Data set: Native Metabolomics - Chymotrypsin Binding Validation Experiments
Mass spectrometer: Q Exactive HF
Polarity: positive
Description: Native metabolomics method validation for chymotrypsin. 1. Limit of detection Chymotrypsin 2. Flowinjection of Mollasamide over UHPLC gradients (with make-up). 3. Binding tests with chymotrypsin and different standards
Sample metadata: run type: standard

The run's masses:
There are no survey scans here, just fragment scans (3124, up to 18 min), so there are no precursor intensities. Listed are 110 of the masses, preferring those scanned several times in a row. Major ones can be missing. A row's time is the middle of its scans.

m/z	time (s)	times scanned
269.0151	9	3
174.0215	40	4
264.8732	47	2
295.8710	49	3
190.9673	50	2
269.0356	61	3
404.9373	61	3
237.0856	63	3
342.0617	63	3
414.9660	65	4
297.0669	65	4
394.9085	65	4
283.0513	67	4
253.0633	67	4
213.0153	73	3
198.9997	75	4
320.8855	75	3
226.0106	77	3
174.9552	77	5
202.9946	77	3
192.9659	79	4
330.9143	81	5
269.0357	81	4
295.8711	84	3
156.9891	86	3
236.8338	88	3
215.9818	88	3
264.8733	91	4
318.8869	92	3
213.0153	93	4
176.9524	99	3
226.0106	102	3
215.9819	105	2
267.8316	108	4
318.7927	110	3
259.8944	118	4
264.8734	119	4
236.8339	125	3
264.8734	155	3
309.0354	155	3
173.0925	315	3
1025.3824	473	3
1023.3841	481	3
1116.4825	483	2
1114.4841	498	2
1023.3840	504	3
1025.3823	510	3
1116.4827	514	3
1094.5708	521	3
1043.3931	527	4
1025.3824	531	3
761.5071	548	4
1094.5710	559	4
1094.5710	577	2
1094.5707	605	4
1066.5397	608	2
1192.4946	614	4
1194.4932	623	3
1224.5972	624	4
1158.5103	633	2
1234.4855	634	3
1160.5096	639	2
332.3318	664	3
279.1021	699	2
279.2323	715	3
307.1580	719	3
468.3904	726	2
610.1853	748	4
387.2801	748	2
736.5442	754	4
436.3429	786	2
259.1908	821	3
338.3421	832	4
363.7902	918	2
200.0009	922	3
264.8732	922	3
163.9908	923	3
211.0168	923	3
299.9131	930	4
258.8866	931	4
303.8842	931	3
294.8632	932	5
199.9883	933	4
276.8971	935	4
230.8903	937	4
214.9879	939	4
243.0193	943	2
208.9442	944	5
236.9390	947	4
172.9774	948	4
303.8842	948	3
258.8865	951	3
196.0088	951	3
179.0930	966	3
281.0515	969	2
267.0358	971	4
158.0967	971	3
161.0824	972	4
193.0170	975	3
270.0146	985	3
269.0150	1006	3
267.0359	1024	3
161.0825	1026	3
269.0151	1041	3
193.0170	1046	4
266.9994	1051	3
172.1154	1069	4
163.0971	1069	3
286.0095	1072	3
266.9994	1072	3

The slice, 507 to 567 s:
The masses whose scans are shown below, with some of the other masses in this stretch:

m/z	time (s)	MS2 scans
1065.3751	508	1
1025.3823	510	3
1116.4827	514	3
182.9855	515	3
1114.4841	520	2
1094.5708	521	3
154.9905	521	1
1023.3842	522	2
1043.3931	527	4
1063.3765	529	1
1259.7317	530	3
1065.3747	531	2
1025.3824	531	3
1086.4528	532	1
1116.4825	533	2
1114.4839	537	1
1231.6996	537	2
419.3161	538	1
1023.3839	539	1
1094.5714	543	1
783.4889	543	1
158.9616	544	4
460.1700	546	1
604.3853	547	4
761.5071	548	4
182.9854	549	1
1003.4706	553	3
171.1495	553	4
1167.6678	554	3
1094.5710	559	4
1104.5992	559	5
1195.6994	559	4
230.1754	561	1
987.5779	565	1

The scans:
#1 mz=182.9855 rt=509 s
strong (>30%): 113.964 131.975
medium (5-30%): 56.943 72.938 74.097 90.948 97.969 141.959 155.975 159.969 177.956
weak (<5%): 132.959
Likely inorganic or metal-containing ion.

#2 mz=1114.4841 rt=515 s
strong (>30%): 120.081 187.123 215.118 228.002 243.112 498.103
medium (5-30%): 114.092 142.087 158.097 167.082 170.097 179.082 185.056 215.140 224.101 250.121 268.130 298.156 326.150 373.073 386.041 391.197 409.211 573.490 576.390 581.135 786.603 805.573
Small ions: 170.097 C12H12N+, 167.082 C8H11N2O2+, 158.097 C11H12N+, 142.087 C7H12NO2+, 120.081 C8H10N+, 114.092 C6H12NO+.

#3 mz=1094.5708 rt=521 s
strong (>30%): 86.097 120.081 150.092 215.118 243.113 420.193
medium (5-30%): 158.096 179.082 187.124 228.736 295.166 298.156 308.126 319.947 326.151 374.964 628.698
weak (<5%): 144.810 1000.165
Small ions: 150.092 C9H12NO+, 120.081 C8H10N+, 86.097 C5H12N+.

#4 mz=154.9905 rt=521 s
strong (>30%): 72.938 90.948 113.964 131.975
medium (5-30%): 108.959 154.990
Likely inorganic or metal-containing ion.

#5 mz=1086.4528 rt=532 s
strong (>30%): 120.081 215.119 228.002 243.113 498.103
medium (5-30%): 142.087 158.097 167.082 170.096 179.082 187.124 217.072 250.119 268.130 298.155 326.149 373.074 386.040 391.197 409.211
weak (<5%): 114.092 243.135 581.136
Small ions: 167.082 C8H11N2O2+, 158.097 C11H12N+, 142.087 C7H12NO2+, 120.081 C8H10N+.

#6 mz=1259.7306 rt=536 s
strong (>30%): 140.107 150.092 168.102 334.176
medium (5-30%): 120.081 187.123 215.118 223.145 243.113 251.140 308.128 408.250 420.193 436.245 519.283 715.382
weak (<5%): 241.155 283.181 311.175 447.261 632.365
Small ions: 150.092 C9H12NO+, 140.107 C8H14NO+, 120.081 C8H10N+.

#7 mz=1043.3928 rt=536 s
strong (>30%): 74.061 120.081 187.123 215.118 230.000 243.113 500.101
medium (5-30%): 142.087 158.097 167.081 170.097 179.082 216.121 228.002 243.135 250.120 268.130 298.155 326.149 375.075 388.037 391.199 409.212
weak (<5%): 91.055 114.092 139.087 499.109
Small ions: 170.097 C12H12N+, 158.097 C11H12N+, 142.087 C7H12NO2+, 120.081 C8H10N+, 74.061 C3H8NO+.

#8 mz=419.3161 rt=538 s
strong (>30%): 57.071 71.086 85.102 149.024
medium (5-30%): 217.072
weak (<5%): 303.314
Formula candidates: C26H43O4+, score 0.91. If right, neutral C26H42O4, [M+H]+. Assuming C26H43O4+: assigned ions: 149.024 C8H5O3+, 85.102 C6H13+, 71.086 C5H11+, 57.071 C4H9+. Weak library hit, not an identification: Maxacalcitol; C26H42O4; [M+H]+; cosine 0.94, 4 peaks.

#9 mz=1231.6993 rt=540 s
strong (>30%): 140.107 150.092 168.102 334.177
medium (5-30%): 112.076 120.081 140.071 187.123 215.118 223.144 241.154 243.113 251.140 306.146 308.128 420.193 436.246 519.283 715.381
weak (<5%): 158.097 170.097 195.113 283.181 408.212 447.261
Small ions: 150.092 C9H12NO+, 140.107 C8H14NO+, 140.071 C7H10NO2+, 120.081 C8H10N+, 112.076 C6H10NO+.

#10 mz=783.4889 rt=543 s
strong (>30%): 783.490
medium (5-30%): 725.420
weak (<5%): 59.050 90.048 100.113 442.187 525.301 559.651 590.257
Best ion formula, uncertain: C41H68N4NaO9+. Another ion of the same compound would help confirm this.

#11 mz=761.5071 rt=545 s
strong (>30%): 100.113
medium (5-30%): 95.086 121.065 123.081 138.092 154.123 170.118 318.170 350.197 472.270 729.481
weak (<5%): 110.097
C41H69N4O9+; most likely C41H68N4O9 as [M+H]+. No structure assigned.
Chance of each structure for C41H68N4O9 [M+H]+:
CCC(C)C(C(CC(=O)N1CCCC1C(OC)C(C)C(=O)OC(Cc1ccccc1)C(=O)OC)OC)N(C)C(=O)C(NC(=O)C(C(C)C)N(C)C)C(C)C (in silico): 0.16
not listed: 0.84
Peaks:
95.086: C7H11+
100.113: C6H14N+
110.097: C7H12N+
121.065: C8H9O+
123.081: C8H11O+
138.092: C8H12NO+
154.123: C9H16NO+
170.118: C9H16NO2+
350.197: C17H26N4O4+•
729.481: C40H65N4O8+ loss of CH4O

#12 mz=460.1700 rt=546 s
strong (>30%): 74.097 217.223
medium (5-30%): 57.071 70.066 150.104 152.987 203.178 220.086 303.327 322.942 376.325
Small ions: 74.097 C4H12N+, 70.066 C4H8N+.

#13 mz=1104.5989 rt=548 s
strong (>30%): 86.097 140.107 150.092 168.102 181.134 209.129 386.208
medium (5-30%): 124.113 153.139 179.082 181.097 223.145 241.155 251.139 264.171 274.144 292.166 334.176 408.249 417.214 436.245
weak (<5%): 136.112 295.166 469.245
Best ion formula, uncertain: C56H82N9O14+.
Peaks:
86.097: C5H12N+
124.113: C8H14N+
136.112: C9H14N+
140.107: C8H14NO+
150.092: C9H12NO+
153.139: C9H17N2+
168.102: C9H14NO2+
179.082: C9H11N2O2+
181.097: C9H13N2O2+
181.134: C10H17N2O+
209.129: C11H17N2O2+
223.145: C12H19N2O2+
241.155: C12H21N2O3+
251.139: C13H19N2O3+
274.144: C14H18N4O2+•
292.166: C15H22N3O3+
295.166: C15H23N2O4+
386.208: C19H26N6O3+•
408.249: C17H30N9O3+
417.214: C20H33O9+
469.245: C24H37O9+

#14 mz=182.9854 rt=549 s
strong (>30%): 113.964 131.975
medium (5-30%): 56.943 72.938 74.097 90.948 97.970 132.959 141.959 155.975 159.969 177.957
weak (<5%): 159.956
Likely inorganic or metal-containing ion.

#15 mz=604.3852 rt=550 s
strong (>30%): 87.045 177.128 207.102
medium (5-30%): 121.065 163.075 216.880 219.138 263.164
[M+NH4]+ of C34H50O8, probably Cc1cc(CCC(=O)OCCOCCOCCOC(=O)CCc2cc(C)c(O)c(C(C)(C)C)c2)cc(C(C)(C)C)c1O. Likely class: Benzene and substituted derivatives.
Chance of each structure for C34H50O8 [M+NH4]+:
Cc1cc(CCC(=O)OCCOCCOCCOC(=O)CCc2cc(C)c(O)c(C(C)(C)C)c2)cc(C(C)(C)C)c1O: 0.71
not listed: 0.29
Peaks:
87.045: C4H7O2+
121.065: C8H9O+
163.075: C10H11O2+
177.128: C12H17O+ from *Cc1cc(C)c(O)c(C(C)(C)C)c1
207.102: C12H15O3+
219.138: C14H19O2+ from *C(=O)CCc1cc(C)c(O)c(C(C)(C)C)c1
263.164: C16H23O3+ from *CCOC(=O)CCc1cc(C)c(O)c(C(C)(C)C)c1

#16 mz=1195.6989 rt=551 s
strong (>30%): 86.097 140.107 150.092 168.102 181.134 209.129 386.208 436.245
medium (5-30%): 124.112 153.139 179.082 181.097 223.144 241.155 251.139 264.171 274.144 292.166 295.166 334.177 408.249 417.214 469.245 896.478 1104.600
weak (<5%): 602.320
Small ions: 153.139 C9H17N2+, 150.092 C9H12NO+, 140.107 C8H14NO+, 124.112 C8H14N+, 86.097 C5H12N+.

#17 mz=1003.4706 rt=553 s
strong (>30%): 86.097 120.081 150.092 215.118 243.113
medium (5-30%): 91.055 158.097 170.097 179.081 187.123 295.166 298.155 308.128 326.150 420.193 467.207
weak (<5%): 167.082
Small ions: 158.097 C11H12N+, 150.092 C9H12NO+, 120.081 C8H10N+, 91.055 C7H7+, 86.097 C5H12N+.

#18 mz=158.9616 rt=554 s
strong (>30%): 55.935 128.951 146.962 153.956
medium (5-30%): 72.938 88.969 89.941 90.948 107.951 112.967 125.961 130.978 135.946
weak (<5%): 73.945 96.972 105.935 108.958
Likely salt cluster ion.

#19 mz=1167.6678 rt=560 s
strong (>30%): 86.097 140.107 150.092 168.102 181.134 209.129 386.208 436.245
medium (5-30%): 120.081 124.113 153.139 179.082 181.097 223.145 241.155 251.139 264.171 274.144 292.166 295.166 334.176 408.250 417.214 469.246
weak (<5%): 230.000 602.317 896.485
Small ions: 153.139 C9H17N2+, 150.092 C9H12NO+, 140.107 C8H14NO+, 124.113 C8H14N+, 120.081 C8H10N+, 86.097 C5H12N+.

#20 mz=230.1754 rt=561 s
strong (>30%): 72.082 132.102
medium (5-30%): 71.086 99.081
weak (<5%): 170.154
C12H24NO3+; most likely C12H23NO3 as [M+H]+. No structure assigned.
Peaks:
71.086: C5H11+ loss of C7H13NO3
72.082: C4H10N+ loss of C8H14O3
99.081: C6H11O+ loss of C6H13NO2
132.102: C6H14NO2+ loss of C6H10O
170.154: C10H20NO+ loss of C2H4O2

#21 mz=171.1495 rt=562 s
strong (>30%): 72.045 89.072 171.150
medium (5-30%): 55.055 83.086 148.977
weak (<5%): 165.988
C9H19N2O+; most likely C9H18N2O as [M+H]+. No structure assigned.
Chance of each structure for C9H18N2O [M+H]+:
3-Cyclohexyl-1,1-dimethylurea, CN(C)C(=O)NC1CCCCC1: 0.24
not listed: 0.76
Peaks:
55.055: C4H7+ loss of C5H12N2O
72.045: C3H6NO+ loss of C6H13N
83.086: C6H11+ loss of C3H8N2O
89.072: C3H9N2O+ loss of C6H10
171.150: precursor

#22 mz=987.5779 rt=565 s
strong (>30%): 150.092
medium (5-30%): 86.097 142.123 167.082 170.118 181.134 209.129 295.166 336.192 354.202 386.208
Small ions: 170.118 C9H16NO2+, 167.082 C8H11N2O2+, 150.092 C9H12NO+, 142.123 C8H16NO+, 86.097 C5H12N+.

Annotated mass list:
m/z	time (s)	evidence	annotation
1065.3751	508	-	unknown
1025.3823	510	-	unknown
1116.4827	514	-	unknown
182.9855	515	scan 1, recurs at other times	probably an inorganic or metal-containing ion (perhaps background, or a peak's tail)
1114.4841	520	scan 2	unknown
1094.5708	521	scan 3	unknown
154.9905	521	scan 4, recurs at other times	probably an inorganic or metal-containing ion (perhaps background, or a peak's tail)
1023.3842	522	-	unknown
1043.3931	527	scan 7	unknown
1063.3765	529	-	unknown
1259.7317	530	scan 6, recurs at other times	unknown (perhaps background, or a peak's tail)
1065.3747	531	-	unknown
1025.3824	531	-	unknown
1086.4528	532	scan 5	unknown
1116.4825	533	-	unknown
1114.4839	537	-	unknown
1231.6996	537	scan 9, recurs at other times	unknown (perhaps background, or a peak's tail)
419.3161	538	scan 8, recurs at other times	unknown (perhaps background, or a peak's tail)
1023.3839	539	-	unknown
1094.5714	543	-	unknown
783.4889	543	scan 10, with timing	probably [M+Na]+ of the molecule that gives 761.5071 (C41H68N4O9)
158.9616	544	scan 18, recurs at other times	probably a salt cluster ion (perhaps background, or a peak's tail)
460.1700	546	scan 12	unknown
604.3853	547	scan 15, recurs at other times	likely Cc1cc(CCC(=O)OCCOCCOCCOC(=O)CCc2cc(C)c(O)c(C(C)(C)C)c2)cc(C(C)(C)C)c1O, C34H50O8 [M+NH4]+, usually a lab contaminant (perhaps background, or a peak's tail)
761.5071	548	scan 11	probably C41H68N4O9 [M+H]+
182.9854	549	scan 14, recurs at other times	probably an inorganic or metal-containing ion (perhaps background, or a peak's tail)
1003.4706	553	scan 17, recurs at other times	unknown (perhaps background, or a peak's tail)
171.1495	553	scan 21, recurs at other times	probably C9H18N2O [M+H]+ (perhaps background, or a peak's tail)
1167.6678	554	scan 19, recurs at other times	unknown (perhaps background, or a peak's tail)
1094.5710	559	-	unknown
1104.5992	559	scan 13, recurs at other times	tentatively C56H82N9O14+ (perhaps background, or a peak's tail)
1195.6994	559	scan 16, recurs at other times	unknown (perhaps background, or a peak's tail)
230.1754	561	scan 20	probably C12H23NO3 [M+H]+
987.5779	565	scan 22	unknown

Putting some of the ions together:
- At 548 s, 2 masses probably come from one molecule, C41H68N4O9: 761.5071 [M+H]+ and 783.4889 [M+Na]+.